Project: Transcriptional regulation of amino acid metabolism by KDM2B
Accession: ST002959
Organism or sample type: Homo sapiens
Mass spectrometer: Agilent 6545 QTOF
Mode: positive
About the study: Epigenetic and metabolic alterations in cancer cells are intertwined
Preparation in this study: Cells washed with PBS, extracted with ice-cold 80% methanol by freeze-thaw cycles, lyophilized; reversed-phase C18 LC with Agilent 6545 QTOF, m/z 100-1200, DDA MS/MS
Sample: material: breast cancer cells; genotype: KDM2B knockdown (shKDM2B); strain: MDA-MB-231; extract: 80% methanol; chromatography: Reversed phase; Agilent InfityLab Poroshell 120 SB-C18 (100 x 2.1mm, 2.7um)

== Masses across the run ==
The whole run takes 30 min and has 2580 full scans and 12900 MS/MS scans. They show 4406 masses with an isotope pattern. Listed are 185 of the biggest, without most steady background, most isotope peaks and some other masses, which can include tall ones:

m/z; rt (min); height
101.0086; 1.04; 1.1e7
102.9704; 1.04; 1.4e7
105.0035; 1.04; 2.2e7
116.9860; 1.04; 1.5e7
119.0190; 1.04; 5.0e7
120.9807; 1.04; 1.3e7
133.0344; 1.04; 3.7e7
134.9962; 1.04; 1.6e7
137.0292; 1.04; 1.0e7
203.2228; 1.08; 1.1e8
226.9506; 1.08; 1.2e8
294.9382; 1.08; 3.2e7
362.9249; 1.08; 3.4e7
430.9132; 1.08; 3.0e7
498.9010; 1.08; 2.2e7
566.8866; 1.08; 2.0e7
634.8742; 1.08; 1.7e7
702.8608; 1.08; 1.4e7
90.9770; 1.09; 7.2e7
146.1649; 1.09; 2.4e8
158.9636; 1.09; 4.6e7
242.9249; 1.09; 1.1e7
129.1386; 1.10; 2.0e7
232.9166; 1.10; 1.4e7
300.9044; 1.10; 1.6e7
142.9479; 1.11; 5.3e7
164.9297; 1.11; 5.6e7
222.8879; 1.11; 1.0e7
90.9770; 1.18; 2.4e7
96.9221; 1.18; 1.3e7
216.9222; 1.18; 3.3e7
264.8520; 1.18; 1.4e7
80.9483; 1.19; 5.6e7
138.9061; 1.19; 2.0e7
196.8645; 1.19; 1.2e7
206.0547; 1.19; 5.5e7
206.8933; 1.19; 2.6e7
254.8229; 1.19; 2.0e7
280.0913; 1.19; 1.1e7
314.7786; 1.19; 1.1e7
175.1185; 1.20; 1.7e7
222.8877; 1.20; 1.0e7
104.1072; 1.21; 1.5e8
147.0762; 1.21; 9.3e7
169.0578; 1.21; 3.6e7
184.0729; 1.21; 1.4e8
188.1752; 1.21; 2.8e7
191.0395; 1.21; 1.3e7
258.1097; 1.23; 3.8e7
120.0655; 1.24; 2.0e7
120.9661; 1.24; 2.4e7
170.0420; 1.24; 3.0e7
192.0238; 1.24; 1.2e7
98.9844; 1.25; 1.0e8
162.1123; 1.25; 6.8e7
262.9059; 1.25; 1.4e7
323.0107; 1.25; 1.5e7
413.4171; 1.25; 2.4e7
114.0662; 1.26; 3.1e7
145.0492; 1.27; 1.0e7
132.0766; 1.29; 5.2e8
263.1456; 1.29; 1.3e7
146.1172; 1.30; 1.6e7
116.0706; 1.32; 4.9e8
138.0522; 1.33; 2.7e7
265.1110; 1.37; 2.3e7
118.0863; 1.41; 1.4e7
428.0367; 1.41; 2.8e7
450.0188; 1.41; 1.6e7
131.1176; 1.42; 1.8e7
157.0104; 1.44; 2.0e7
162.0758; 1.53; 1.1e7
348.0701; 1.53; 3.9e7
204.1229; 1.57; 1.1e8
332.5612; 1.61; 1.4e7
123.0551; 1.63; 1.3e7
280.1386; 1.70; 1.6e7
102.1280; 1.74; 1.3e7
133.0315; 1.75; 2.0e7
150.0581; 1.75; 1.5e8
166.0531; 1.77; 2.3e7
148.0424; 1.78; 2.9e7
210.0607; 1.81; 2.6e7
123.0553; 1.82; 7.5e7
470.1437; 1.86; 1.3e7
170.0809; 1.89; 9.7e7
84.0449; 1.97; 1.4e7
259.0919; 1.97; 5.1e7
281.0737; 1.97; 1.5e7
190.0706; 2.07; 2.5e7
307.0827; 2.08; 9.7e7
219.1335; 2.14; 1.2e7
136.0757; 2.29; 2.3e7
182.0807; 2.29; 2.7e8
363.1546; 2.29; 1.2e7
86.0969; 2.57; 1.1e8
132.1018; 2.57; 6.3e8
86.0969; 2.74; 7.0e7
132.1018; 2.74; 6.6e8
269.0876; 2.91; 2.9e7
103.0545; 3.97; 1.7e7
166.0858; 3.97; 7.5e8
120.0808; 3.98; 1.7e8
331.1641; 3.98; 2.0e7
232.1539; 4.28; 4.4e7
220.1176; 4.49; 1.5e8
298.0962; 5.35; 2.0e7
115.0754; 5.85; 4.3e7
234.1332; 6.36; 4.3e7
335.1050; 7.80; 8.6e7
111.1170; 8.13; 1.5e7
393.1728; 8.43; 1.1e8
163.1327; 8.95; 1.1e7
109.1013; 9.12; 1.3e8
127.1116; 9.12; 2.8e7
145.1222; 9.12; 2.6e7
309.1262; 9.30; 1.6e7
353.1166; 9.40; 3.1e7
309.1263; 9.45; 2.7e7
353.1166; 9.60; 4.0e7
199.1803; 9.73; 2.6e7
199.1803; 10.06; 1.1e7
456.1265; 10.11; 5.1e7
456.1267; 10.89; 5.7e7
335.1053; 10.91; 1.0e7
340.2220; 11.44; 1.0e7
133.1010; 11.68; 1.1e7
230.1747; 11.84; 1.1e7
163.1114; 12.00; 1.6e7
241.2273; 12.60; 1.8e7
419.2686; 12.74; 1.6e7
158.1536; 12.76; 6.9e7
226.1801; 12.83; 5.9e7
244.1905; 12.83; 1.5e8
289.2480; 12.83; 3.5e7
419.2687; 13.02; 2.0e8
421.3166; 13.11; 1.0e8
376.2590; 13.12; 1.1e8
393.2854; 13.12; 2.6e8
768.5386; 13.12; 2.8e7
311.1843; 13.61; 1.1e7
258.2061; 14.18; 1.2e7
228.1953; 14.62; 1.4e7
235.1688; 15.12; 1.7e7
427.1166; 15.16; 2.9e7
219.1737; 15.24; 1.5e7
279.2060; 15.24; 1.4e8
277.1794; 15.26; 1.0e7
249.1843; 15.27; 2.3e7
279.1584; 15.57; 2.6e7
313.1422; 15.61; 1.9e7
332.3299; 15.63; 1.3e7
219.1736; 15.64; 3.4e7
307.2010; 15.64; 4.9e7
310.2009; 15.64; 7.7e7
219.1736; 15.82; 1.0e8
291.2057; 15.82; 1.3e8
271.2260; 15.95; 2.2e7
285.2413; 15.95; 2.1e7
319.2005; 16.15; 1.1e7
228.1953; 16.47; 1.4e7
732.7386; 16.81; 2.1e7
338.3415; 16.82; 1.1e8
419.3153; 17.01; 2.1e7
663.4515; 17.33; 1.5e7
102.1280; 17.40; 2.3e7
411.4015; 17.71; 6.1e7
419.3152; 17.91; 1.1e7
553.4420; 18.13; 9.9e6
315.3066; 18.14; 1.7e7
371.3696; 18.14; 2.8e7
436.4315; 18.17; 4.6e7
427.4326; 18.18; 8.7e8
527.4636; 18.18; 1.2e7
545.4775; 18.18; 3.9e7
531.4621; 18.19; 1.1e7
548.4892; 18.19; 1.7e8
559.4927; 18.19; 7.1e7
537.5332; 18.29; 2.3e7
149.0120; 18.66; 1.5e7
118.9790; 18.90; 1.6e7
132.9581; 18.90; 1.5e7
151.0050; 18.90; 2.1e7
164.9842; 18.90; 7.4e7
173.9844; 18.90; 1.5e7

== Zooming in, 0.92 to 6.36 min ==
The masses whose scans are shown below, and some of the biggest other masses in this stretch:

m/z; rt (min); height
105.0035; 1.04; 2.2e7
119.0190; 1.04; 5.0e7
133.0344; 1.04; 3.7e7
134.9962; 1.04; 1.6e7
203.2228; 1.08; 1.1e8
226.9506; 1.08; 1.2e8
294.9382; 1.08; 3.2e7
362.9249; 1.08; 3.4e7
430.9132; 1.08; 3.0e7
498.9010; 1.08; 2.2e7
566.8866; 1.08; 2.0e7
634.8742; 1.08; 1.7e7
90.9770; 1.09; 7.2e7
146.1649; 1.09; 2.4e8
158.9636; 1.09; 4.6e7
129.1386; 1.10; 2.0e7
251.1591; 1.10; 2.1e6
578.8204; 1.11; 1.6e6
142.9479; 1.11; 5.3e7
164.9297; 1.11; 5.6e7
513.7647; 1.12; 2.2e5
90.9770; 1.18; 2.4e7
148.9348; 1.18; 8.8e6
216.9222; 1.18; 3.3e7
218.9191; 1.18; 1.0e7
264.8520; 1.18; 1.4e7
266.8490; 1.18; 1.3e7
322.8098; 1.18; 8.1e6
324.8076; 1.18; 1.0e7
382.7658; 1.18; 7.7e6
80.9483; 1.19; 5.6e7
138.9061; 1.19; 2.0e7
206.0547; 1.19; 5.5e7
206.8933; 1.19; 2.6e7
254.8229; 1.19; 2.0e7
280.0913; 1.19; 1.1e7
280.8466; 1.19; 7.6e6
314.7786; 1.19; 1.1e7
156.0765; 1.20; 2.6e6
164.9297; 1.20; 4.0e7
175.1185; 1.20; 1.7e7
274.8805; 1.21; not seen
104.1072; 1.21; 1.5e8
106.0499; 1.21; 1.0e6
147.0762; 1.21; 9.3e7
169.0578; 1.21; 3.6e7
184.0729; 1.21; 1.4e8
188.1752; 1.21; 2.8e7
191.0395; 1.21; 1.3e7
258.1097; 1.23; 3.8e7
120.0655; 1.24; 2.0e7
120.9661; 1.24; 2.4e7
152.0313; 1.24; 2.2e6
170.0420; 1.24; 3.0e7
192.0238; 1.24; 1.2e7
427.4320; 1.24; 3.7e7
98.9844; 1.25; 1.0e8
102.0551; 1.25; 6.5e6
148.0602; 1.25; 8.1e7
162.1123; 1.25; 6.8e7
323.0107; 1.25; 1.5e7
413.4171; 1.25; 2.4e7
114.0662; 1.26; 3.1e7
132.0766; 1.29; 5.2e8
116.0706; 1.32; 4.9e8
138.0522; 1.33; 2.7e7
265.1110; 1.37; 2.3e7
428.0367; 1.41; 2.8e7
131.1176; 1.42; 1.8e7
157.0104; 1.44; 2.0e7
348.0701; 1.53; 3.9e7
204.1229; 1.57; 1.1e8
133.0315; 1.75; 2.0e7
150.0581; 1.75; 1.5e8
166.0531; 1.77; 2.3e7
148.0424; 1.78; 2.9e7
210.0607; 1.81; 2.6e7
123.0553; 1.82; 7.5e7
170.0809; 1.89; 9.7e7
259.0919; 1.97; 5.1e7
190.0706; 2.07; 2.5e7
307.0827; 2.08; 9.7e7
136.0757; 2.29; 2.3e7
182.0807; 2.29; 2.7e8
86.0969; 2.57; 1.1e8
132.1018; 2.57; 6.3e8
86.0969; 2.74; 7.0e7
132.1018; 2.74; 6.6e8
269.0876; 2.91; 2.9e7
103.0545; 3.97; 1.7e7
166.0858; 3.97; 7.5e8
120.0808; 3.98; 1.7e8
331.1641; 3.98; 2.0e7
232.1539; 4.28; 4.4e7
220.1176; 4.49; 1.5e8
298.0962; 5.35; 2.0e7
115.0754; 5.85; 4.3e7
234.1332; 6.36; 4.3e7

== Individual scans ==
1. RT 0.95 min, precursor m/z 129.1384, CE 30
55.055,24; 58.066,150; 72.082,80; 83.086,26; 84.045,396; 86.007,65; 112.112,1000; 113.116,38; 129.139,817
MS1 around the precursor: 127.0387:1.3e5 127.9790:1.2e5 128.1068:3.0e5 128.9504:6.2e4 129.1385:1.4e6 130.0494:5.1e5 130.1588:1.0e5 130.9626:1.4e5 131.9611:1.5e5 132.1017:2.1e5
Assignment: Ion formula C7H17N2+; adduct and structure open. May be an in-source fragment.
Peak formulas, by exact mass: 129.139: precursor; 112.112: C7H14N+ (loss of NH3); 72.082: C4H10N+ (loss of C3H7N); 58.066: C3H8N+ (loss of C4H9N)

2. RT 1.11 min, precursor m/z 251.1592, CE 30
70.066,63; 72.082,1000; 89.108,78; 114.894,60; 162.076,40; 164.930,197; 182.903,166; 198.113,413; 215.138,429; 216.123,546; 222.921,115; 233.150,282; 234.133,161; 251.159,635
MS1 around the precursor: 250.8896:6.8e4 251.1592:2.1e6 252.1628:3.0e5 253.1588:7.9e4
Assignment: Neutral losses: H2O to 233.150, H2O + NH3 to 216.123, 2 H2O to 215.138. Small ions: 70.066 C4H8N+. No formula scored well. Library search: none.

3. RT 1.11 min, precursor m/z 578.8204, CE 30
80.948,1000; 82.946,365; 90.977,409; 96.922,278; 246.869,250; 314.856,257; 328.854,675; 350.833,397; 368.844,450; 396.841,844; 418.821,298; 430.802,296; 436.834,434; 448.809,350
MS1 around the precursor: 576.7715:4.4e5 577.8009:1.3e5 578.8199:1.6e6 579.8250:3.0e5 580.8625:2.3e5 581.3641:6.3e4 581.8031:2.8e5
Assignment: Reads as inorganic or metal-containing ion.

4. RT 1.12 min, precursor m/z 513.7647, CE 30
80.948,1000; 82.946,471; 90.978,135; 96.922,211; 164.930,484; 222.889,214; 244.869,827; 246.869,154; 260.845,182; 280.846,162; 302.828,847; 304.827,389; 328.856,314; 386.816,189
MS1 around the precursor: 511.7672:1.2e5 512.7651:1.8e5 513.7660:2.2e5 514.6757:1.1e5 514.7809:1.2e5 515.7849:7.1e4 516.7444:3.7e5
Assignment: Reads as inorganic or metal-containing ion.

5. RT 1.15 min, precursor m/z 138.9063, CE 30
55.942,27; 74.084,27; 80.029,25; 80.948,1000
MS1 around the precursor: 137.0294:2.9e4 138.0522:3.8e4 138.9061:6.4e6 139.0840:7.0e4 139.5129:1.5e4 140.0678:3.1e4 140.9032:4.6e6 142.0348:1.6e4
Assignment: Reads as inorganic or metal-containing ion.

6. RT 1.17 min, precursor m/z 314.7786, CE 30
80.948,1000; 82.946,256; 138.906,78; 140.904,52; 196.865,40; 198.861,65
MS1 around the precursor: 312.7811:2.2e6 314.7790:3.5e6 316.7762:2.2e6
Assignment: Reads as inorganic or metal-containing ion.

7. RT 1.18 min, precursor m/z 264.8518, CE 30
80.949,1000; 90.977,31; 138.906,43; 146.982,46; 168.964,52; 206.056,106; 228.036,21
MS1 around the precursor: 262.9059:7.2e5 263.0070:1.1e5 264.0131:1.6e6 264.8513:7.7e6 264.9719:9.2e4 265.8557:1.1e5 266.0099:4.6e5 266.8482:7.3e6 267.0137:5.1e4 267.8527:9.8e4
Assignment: Reads as inorganic or metal-containing ion.

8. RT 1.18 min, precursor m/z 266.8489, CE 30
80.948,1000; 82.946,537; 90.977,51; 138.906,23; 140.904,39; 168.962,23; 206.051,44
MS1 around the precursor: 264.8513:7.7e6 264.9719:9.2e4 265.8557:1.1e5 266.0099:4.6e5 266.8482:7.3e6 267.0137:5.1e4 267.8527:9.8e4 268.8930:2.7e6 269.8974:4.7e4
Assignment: Reads as inorganic or metal-containing ion.

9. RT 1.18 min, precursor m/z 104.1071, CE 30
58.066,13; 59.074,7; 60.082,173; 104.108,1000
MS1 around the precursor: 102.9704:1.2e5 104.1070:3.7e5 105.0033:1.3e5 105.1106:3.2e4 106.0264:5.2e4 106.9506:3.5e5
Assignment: [M]+ of C5H14NO, probably Choline, C[N+](C)(C)CCO. Likely class: Organonitrogen compounds. This scan alone may not settle the call.
Ranked candidates for C5H14NO [M]+: Choline, C[N+](C)(C)CCO 87%; something else 13%
Peak formulas, by exact mass: 104.108: precursor; 60.082: C3H10N+ protonated trimethylamine; 58.066: C3H8N+ dimethyliminium

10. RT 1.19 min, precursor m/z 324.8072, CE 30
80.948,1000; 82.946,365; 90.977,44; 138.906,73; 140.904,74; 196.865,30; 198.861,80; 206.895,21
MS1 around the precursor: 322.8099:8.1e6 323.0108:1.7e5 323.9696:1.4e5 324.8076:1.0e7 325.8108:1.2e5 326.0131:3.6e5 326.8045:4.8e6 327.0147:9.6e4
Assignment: Reads as inorganic or metal-containing ion.

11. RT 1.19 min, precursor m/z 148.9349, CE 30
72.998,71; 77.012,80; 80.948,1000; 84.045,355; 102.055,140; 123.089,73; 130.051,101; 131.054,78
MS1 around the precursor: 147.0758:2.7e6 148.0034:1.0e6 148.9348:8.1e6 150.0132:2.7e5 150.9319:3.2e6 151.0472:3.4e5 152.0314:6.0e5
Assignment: No formula scored well. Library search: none.

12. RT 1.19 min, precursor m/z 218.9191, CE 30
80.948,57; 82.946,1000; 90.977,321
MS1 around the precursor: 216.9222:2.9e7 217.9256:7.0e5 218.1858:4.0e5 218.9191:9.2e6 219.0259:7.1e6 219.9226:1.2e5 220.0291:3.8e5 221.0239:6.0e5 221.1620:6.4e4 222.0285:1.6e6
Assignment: Ion formula probably C3HCl2F3NaO2+.
Ranked candidates for C3HCl2F3O2 [M+Na]+: dichloromethyl 2,2,2-trifluoroacetate, O=C(OC(Cl)Cl)C(F)(F)F 36%; something else 64%
Peak formulas, by exact mass: 82.946: CHCl2+ (loss of C2F3NaO2)

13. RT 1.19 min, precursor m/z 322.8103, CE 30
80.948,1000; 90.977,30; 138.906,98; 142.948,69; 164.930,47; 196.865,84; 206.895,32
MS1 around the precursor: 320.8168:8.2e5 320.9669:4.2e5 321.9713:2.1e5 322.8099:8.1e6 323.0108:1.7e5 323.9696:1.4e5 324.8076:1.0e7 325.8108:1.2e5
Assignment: Reads as inorganic or metal-containing ion.

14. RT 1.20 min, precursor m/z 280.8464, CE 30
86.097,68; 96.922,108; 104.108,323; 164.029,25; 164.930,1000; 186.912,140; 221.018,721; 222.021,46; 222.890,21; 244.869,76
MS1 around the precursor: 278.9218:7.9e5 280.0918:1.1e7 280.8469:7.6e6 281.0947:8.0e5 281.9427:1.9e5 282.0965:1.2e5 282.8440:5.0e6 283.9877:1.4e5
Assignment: Reads as inorganic or metal-containing ion. This scan alone may not settle the call. The spectrum may be mixed.

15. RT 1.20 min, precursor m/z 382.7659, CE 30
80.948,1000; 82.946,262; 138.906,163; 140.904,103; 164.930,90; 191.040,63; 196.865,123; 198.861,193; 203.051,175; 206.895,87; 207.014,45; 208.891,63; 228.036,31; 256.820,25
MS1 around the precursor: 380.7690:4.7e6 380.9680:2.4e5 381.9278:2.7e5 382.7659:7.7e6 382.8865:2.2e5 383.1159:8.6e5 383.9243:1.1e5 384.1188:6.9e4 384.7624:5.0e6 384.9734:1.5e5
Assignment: Reads as inorganic or metal-containing ion.

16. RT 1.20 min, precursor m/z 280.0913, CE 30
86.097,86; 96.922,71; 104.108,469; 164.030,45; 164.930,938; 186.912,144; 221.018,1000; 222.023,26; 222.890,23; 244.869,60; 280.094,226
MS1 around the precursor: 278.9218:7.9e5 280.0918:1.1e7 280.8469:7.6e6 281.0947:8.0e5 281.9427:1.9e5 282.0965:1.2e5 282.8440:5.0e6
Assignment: Ion formula C8H20NNaO6P+; adduct and structure open.

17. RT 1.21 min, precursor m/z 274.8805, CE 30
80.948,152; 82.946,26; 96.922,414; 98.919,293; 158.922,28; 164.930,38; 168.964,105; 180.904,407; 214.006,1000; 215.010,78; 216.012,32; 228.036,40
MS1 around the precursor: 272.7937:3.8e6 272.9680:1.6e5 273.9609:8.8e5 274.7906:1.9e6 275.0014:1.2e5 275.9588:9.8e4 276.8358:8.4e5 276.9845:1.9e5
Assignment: Reads as inorganic or metal-containing ion.

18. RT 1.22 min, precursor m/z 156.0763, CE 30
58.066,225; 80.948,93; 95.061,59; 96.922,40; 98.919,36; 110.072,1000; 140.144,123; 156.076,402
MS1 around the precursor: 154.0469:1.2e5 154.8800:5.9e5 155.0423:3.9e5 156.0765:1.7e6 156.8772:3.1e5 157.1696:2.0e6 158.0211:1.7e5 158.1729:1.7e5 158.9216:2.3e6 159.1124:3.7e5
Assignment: [M+H]+ of C6H9N3O2, probably histidine, NC(Cc1c[nH]cn1)C(=O)O. Likely class: Carboxylic acids and derivatives.
Ranked candidates for C6H9N3O2 [M+H]+: histidine, NC(Cc1c[nH]cn1)C(=O)O 71%; 2-(2-amino-1H-imidazol-5-yl)propanoic acid, CC(C(=O)O)c1cnc(N)[nH]1 4%; something else 25%
Peak formulas, by exact mass: 156.076: precursor; 110.072: C5H8N3+ histidine immonium; 95.061: C5H7N2+ (loss of CH3NO2); 58.066: C3H8N+ (loss of C3H2N2O2)

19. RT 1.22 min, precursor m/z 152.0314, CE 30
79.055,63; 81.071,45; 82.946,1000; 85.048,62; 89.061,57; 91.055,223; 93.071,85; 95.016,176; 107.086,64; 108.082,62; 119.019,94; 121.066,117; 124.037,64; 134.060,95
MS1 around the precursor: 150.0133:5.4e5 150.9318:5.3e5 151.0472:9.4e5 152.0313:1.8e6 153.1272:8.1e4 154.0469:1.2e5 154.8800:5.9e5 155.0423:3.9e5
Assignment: Ion formula C5H7NNaO3+; adduct and structure open. Another ion of the same compound would help confirm this. Some main peaks are unassigned, so the spectrum may be mixed.

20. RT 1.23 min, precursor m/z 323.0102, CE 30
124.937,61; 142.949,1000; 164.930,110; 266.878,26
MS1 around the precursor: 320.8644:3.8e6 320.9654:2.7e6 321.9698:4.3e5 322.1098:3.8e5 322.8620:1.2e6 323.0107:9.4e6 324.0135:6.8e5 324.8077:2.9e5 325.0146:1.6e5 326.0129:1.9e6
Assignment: Reads as inorganic or metal-containing ion.

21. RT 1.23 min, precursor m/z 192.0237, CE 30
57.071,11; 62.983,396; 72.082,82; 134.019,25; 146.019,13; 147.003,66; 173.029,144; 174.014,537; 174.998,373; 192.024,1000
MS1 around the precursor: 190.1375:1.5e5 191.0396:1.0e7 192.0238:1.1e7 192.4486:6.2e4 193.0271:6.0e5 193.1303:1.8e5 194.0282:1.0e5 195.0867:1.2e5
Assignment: Neutral losses: NH3 to 174.998, H2O to 174.014, CH3NO to 147.003, C5H7NO3 to 62.983. No formula scored well. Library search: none.

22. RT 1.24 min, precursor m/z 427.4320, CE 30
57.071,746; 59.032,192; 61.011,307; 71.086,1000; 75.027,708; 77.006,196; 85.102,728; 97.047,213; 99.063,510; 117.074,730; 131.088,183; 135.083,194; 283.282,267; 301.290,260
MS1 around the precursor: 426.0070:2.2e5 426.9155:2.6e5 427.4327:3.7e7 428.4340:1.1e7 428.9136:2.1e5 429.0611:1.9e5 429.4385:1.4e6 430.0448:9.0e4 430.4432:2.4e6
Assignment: Small ions: 85.102 C6H13+, 71.086 C5H11+. No formula scored well. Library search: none.

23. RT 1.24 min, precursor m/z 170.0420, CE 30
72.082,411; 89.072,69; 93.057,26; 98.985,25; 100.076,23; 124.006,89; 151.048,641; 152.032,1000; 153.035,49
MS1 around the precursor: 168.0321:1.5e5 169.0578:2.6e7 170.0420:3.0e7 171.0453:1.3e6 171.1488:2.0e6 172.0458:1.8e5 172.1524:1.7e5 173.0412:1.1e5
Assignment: [M+Na]+ of C5H9NO4, probably glutamic acid, NC(CCC(=O)O)C(=O)O.

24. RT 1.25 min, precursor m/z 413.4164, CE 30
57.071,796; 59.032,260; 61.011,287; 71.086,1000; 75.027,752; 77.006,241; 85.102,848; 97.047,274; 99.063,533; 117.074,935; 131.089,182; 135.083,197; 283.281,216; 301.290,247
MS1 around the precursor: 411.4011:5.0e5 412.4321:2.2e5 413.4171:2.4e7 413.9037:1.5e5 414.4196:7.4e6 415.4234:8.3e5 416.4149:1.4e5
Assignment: Small ions: 85.102 C6H13+, 71.086 C5H11+. No formula scored well. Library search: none.

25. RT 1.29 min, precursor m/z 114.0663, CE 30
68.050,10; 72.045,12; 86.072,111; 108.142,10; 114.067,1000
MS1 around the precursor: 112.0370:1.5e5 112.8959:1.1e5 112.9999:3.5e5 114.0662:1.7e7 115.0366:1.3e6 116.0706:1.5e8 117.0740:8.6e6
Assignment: Ion formula probably C4H8N3O+. May be an in-source fragment.
Peak formulas, by exact mass: 114.067: precursor; 86.072: C3H8N3+ (loss of CO); 72.045: C3H6NO+ (loss of CH2N2)

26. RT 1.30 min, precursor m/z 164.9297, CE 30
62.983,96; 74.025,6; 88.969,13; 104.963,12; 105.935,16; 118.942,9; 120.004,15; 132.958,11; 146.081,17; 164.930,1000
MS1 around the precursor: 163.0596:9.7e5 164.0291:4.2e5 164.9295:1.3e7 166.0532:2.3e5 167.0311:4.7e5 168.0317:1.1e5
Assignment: Reads as inorganic or metal-containing ion.

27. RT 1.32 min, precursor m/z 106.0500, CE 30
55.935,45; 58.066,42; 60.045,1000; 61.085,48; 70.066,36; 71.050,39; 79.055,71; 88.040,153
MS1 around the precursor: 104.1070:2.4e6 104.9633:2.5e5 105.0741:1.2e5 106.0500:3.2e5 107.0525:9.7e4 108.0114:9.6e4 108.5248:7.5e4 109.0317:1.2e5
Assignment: Neutral losses: H2O to 88.040, CH2O2 to 60.045. No formula scored well. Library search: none.

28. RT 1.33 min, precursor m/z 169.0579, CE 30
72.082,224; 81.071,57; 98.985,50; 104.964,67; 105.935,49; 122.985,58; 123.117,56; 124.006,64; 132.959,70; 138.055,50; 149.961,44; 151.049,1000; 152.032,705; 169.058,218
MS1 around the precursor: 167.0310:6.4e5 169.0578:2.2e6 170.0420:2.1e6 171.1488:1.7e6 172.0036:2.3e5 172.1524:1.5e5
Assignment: [M+Na]+ of C5H10N2O3, probably Glutamine, NC(=O)CCC(N)C(=O)O. This scan alone may not settle the call.
Ranked candidates for C5H10N2O3 [M+Na]+: Glutamine, NC(=O)CCC(N)C(=O)O 87%; something else 13%
Peak formulas, by exact mass: 169.058: precursor; 152.032: C5H7NNaO3+ (loss of NH3); 151.049: C5H8N2NaO2+ (loss of H2O); 72.082: C4H10N+ (loss of CNNaO3)

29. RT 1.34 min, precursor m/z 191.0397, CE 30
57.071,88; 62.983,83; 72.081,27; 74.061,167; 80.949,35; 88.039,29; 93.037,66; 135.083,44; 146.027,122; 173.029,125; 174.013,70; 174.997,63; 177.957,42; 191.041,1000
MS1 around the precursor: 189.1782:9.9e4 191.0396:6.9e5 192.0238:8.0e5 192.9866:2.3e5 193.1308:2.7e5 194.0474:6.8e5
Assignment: Appears at about the same time as scan 28, and together they fit one molecule, C5H10N2O3, as [M+Na]+ there and [M+2Na-H]+ here. From this scan alone: Neutral losses: NH3 to 174.013, H2O to 173.029. No formula scored well. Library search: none.

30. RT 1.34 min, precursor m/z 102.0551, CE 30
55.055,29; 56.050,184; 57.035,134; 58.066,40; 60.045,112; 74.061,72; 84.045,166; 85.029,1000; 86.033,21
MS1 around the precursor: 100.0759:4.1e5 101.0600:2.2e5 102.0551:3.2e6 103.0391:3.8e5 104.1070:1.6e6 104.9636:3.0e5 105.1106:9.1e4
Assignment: Ion formula C4H8NO2+; adduct and structure open. May be an in-source fragment.
Peak formulas, by exact mass: 85.029: C4H5O2+ (loss of NH3); 84.045: C4H6NO+ (loss of H2O); 74.061: C3H8NO+ (loss of CO); 60.045: C2H6NO+ (loss of C2H2O); 57.035: C3H5O+ (loss of CH3NO); 56.050: C3H6N+ (loss of CH2O2)

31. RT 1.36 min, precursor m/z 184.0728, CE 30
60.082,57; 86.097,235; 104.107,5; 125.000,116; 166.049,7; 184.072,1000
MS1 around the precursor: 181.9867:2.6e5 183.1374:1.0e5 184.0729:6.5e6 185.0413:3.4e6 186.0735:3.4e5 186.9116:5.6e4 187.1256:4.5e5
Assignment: Neutral losses: C3H9N to 125.000, H3PO4 to 86.097. Ranked ion formulas (unconfirmed): C5H15NO4P+, score 0.66. Under C5H15NO4P+: fragment formulas: 125.000 C2H6O4P+, 86.097 C5H12N+, 60.082 C3H10N+. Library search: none.

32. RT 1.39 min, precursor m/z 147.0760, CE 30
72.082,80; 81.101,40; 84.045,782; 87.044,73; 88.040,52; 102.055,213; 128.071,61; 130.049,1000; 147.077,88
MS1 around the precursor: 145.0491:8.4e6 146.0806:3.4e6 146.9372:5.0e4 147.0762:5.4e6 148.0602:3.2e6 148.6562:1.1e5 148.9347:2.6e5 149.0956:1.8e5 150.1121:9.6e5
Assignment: Elutes with scan 28, and together they fit one molecule, C5H10N2O3, as [M+Na]+ there and [M+H]+ here. Glutamine, NC(=O)CCC(N)C(=O)O; C5H10N2O3, [M+H]+. No standard was run.
Ranked candidates for C5H10N2O3 [M+H]+: Glutamine, NC(=O)CCC(N)C(=O)O 90%; something else 10%
Peak formulas, by exact mass: 147.077: precursor; 130.049: C5H8NO3+ (loss of NH3); 102.055: C4H8NO2+ (loss of CH3NO); 88.040: C3H6NO2+ (loss of C2H5NO); 87.044: C4H7O2+ (loss of CH4N2O); 84.045: C4H6NO+ (loss of CH5NO2); 72.082: C4H10N+ (loss of CHNO3)

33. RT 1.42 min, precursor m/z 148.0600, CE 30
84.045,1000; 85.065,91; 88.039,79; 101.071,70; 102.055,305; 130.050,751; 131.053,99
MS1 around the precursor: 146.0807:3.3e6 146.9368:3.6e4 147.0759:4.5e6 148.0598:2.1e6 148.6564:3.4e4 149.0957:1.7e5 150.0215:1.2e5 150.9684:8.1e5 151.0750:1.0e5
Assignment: Elutes with scan 23, and together they fit one molecule, C5H9NO4, as [M+Na]+ there and [M+H]+ here. [M+H]+ of C5H9NO4, probably glutamic acid, NC(CCC(=O)O)C(=O)O. Likely class: Carboxylic acids and derivatives.
Ranked candidates for C5H9NO4 [M+H]+: glutamic acid, NC(CCC(=O)O)C(=O)O 79%; something else 21%
Peak formulas, by exact mass: 130.050: C5H8NO3+ (loss of H2O); 102.055: C4H8NO2+ (loss of CH2O2); 88.039: C3H6NO2+ (loss of C2H4O2); 84.045: C4H6NO+ (loss of CH2O2 + H2O)

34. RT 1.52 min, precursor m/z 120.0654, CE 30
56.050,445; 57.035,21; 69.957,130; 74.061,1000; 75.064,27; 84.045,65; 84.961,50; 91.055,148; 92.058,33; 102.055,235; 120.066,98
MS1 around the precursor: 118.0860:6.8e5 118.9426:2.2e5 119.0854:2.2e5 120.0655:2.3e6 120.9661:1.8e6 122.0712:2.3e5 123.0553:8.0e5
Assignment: Likely formula C4H9NO3 ([M+H]+, ion C4H10NO3+). Likely class: Carboxylic acids and derivatives.
Ranked candidates for C4H9NO3 [M+H]+: threonine, CC(O)C(N)C(=O)O 16%; something else 84%
Peak formulas, by exact mass: 120.066: precursor; 102.055: C4H8NO2+ (loss of H2O); 84.045: C4H6NO+ (loss of 2 H2O); 74.061: C3H8NO+ (loss of CH2O2); 56.050: C3H6N+ (loss of CH2O2 + H2O)

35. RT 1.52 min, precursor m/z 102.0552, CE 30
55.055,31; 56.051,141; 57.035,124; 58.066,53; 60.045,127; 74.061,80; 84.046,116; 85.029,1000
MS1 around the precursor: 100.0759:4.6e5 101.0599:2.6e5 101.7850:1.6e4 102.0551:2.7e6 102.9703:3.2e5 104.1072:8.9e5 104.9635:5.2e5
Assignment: Elutes with scan 34, and together they fit one molecule, C4H9NO3, as [M+H]+ there and [M+H-H2O]+ here. So this ion is probably C4H8NO2+.
Ranked candidates for C4H7NO2 [M+H]+: Acetoacetamide, CC(=O)CC(N)=O 28%; something else 72%
Peak formulas, by exact mass: 85.029: C4H5O2+ (loss of NH3); 84.046: C4H6NO+ (loss of H2O); 74.061: C3H8NO+ (loss of CO); 60.045: C2H6NO+ (loss of C2H2O); 58.066: C3H8N+ (loss of CO2); 57.035: C3H5O+ (loss of CH3NO); 56.051: C3H6N+ (loss of CH2O2)

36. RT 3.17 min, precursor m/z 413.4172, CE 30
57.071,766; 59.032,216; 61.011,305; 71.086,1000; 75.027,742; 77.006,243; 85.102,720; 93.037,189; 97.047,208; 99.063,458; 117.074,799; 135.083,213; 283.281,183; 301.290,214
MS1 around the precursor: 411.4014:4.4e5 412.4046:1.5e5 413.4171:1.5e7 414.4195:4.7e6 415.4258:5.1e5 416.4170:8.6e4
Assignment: Small ions: 85.102 C6H13+, 71.086 C5H11+. No formula scored well. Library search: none.

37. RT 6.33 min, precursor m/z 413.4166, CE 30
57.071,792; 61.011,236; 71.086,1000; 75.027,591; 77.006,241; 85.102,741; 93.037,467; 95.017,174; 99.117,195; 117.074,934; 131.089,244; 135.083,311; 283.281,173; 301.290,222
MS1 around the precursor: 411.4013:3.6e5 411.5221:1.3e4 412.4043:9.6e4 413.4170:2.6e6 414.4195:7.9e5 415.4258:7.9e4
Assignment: Small ions: 99.117 C7H15+, 85.102 C6H13+, 71.086 C5H11+. No formula scored well. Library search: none.

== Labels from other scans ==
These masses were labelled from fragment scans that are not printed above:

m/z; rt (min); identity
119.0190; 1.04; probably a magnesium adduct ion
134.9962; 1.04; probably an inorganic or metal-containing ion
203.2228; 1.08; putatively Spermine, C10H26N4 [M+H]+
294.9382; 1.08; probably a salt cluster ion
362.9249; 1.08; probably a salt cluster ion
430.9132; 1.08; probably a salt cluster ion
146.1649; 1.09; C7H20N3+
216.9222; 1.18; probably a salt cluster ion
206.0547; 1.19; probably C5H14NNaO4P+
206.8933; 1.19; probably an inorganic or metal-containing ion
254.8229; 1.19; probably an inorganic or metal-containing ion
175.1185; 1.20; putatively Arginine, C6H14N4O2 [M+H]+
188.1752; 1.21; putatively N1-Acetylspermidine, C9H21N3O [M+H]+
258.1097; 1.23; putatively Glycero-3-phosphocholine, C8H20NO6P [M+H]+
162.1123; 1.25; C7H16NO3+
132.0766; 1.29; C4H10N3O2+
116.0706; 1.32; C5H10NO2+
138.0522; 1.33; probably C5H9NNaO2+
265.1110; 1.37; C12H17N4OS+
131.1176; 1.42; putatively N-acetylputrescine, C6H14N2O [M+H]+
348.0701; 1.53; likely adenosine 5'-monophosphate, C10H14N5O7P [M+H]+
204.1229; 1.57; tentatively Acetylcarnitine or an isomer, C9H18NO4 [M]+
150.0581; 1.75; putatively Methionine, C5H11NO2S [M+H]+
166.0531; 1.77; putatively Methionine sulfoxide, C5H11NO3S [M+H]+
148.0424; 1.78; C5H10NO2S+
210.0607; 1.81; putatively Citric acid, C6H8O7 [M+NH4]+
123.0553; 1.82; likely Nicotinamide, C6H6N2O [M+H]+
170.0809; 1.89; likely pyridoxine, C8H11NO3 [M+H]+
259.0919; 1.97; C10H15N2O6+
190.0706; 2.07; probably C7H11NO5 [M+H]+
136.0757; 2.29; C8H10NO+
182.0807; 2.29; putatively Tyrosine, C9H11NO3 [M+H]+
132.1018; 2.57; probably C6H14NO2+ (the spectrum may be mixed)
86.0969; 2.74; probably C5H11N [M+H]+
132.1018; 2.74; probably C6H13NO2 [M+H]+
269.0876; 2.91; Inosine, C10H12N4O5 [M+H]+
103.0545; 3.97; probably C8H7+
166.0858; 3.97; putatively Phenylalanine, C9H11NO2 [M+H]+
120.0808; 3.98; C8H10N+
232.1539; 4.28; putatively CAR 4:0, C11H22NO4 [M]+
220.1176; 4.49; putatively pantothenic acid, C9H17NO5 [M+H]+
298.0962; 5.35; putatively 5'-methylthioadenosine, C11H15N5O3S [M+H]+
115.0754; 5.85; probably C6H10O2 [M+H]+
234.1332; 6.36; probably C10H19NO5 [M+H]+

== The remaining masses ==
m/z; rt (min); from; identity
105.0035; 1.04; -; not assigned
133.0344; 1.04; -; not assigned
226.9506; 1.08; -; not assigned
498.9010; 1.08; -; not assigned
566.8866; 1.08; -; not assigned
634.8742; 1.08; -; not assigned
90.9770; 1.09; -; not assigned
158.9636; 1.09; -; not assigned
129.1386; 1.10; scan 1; C7H17N2+
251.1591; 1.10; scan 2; not assigned
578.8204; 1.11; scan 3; probably an inorganic or metal-containing ion
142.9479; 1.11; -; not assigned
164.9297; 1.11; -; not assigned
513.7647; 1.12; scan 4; probably an inorganic or metal-containing ion
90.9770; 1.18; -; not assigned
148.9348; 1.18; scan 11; not assigned
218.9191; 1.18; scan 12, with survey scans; probably an isotope peak of 216.9222, and not the ion that its scan alone suggests
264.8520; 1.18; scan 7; probably an inorganic or metal-containing ion
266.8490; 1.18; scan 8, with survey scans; probably an isotope peak of 264.8520
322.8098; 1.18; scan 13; probably an inorganic or metal-containing ion
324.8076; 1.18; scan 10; probably an inorganic or metal-containing ion
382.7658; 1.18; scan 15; probably an inorganic or metal-containing ion
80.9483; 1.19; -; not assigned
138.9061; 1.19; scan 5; probably an inorganic or metal-containing ion
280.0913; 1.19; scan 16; probably C8H20NNaO6P+
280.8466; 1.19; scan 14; probably an inorganic or metal-containing ion
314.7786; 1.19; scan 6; probably an inorganic or metal-containing ion
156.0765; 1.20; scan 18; likely histidine, C6H9N3O2 [M+H]+
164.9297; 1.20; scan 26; probably an inorganic or metal-containing ion
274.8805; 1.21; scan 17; probably an inorganic or metal-containing ion (not in the survey scan, so doubtful)
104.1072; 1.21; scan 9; likely Choline, C5H14NO [M]+
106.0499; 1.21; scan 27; not assigned
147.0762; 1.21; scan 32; Glutamine, C5H10N2O3 [M+H]+
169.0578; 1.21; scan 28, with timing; probably [M+Na]+ of the molecule that gives 147.0762 (Glutamine)
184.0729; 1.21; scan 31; not assigned
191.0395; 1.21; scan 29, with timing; probably [M+2Na-H]+ of the molecule that gives 147.0762 (Glutamine)
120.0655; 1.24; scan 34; probably C4H9NO3 [M+H]+
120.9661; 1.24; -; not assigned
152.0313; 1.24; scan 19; probably C5H7NNaO3+ (the spectrum may be mixed)
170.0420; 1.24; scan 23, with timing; probably [M+Na]+ of the molecule that gives 148.0602 (likely glutamic acid)
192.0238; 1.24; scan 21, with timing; probably [M+2Na-H]+ of the molecule that gives 148.0602 (likely glutamic acid)
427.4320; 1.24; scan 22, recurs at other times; not assigned (perhaps background, or a peak's tail)
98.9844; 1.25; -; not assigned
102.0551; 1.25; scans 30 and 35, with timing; C4H8NO2+, probably an in-source fragment of the molecule that gives 148.0602 (likely glutamic acid)
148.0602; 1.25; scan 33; likely glutamic acid, C5H9NO4 [M+H]+
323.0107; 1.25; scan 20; probably an inorganic or metal-containing ion
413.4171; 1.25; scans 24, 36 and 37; not assigned
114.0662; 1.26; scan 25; tentatively C4H8N3O+
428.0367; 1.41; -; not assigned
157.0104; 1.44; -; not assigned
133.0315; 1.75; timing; probably [M+H-NH3]+ of the molecule that gives 150.0581 (putatively Methionine)
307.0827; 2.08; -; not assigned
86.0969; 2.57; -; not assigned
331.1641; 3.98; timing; probably [2M+H]+ of the molecule that gives 166.0858 (putatively Phenylalanine)

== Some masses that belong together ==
- At 1.21 min, 3 masses probably come from one molecule, Glutamine (C5H10N2O3): 147.0762 [M+H]+, 169.0578 [M+Na]+ and 191.0395 [M+2Na-H]+.
- At 1.25 min, 4 masses probably come from one molecule, likely glutamic acid (C5H9NO4): 148.0602 [M+H]+, 170.0420 [M+Na]+, 192.0238 [M+2Na-H]+ and 102.0551 fragment.
- At 1.75 min, 2 masses probably come from one molecule, putatively Methionine (C5H11NO2S): 150.0581 [M+H]+ and 133.0315 [M+H-NH3]+.
- At 3.97 min, 2 masses probably come from one molecule, putatively Phenylalanine (C9H11NO2): 166.0858 [M+H]+ and 331.1641 [2M+H]+.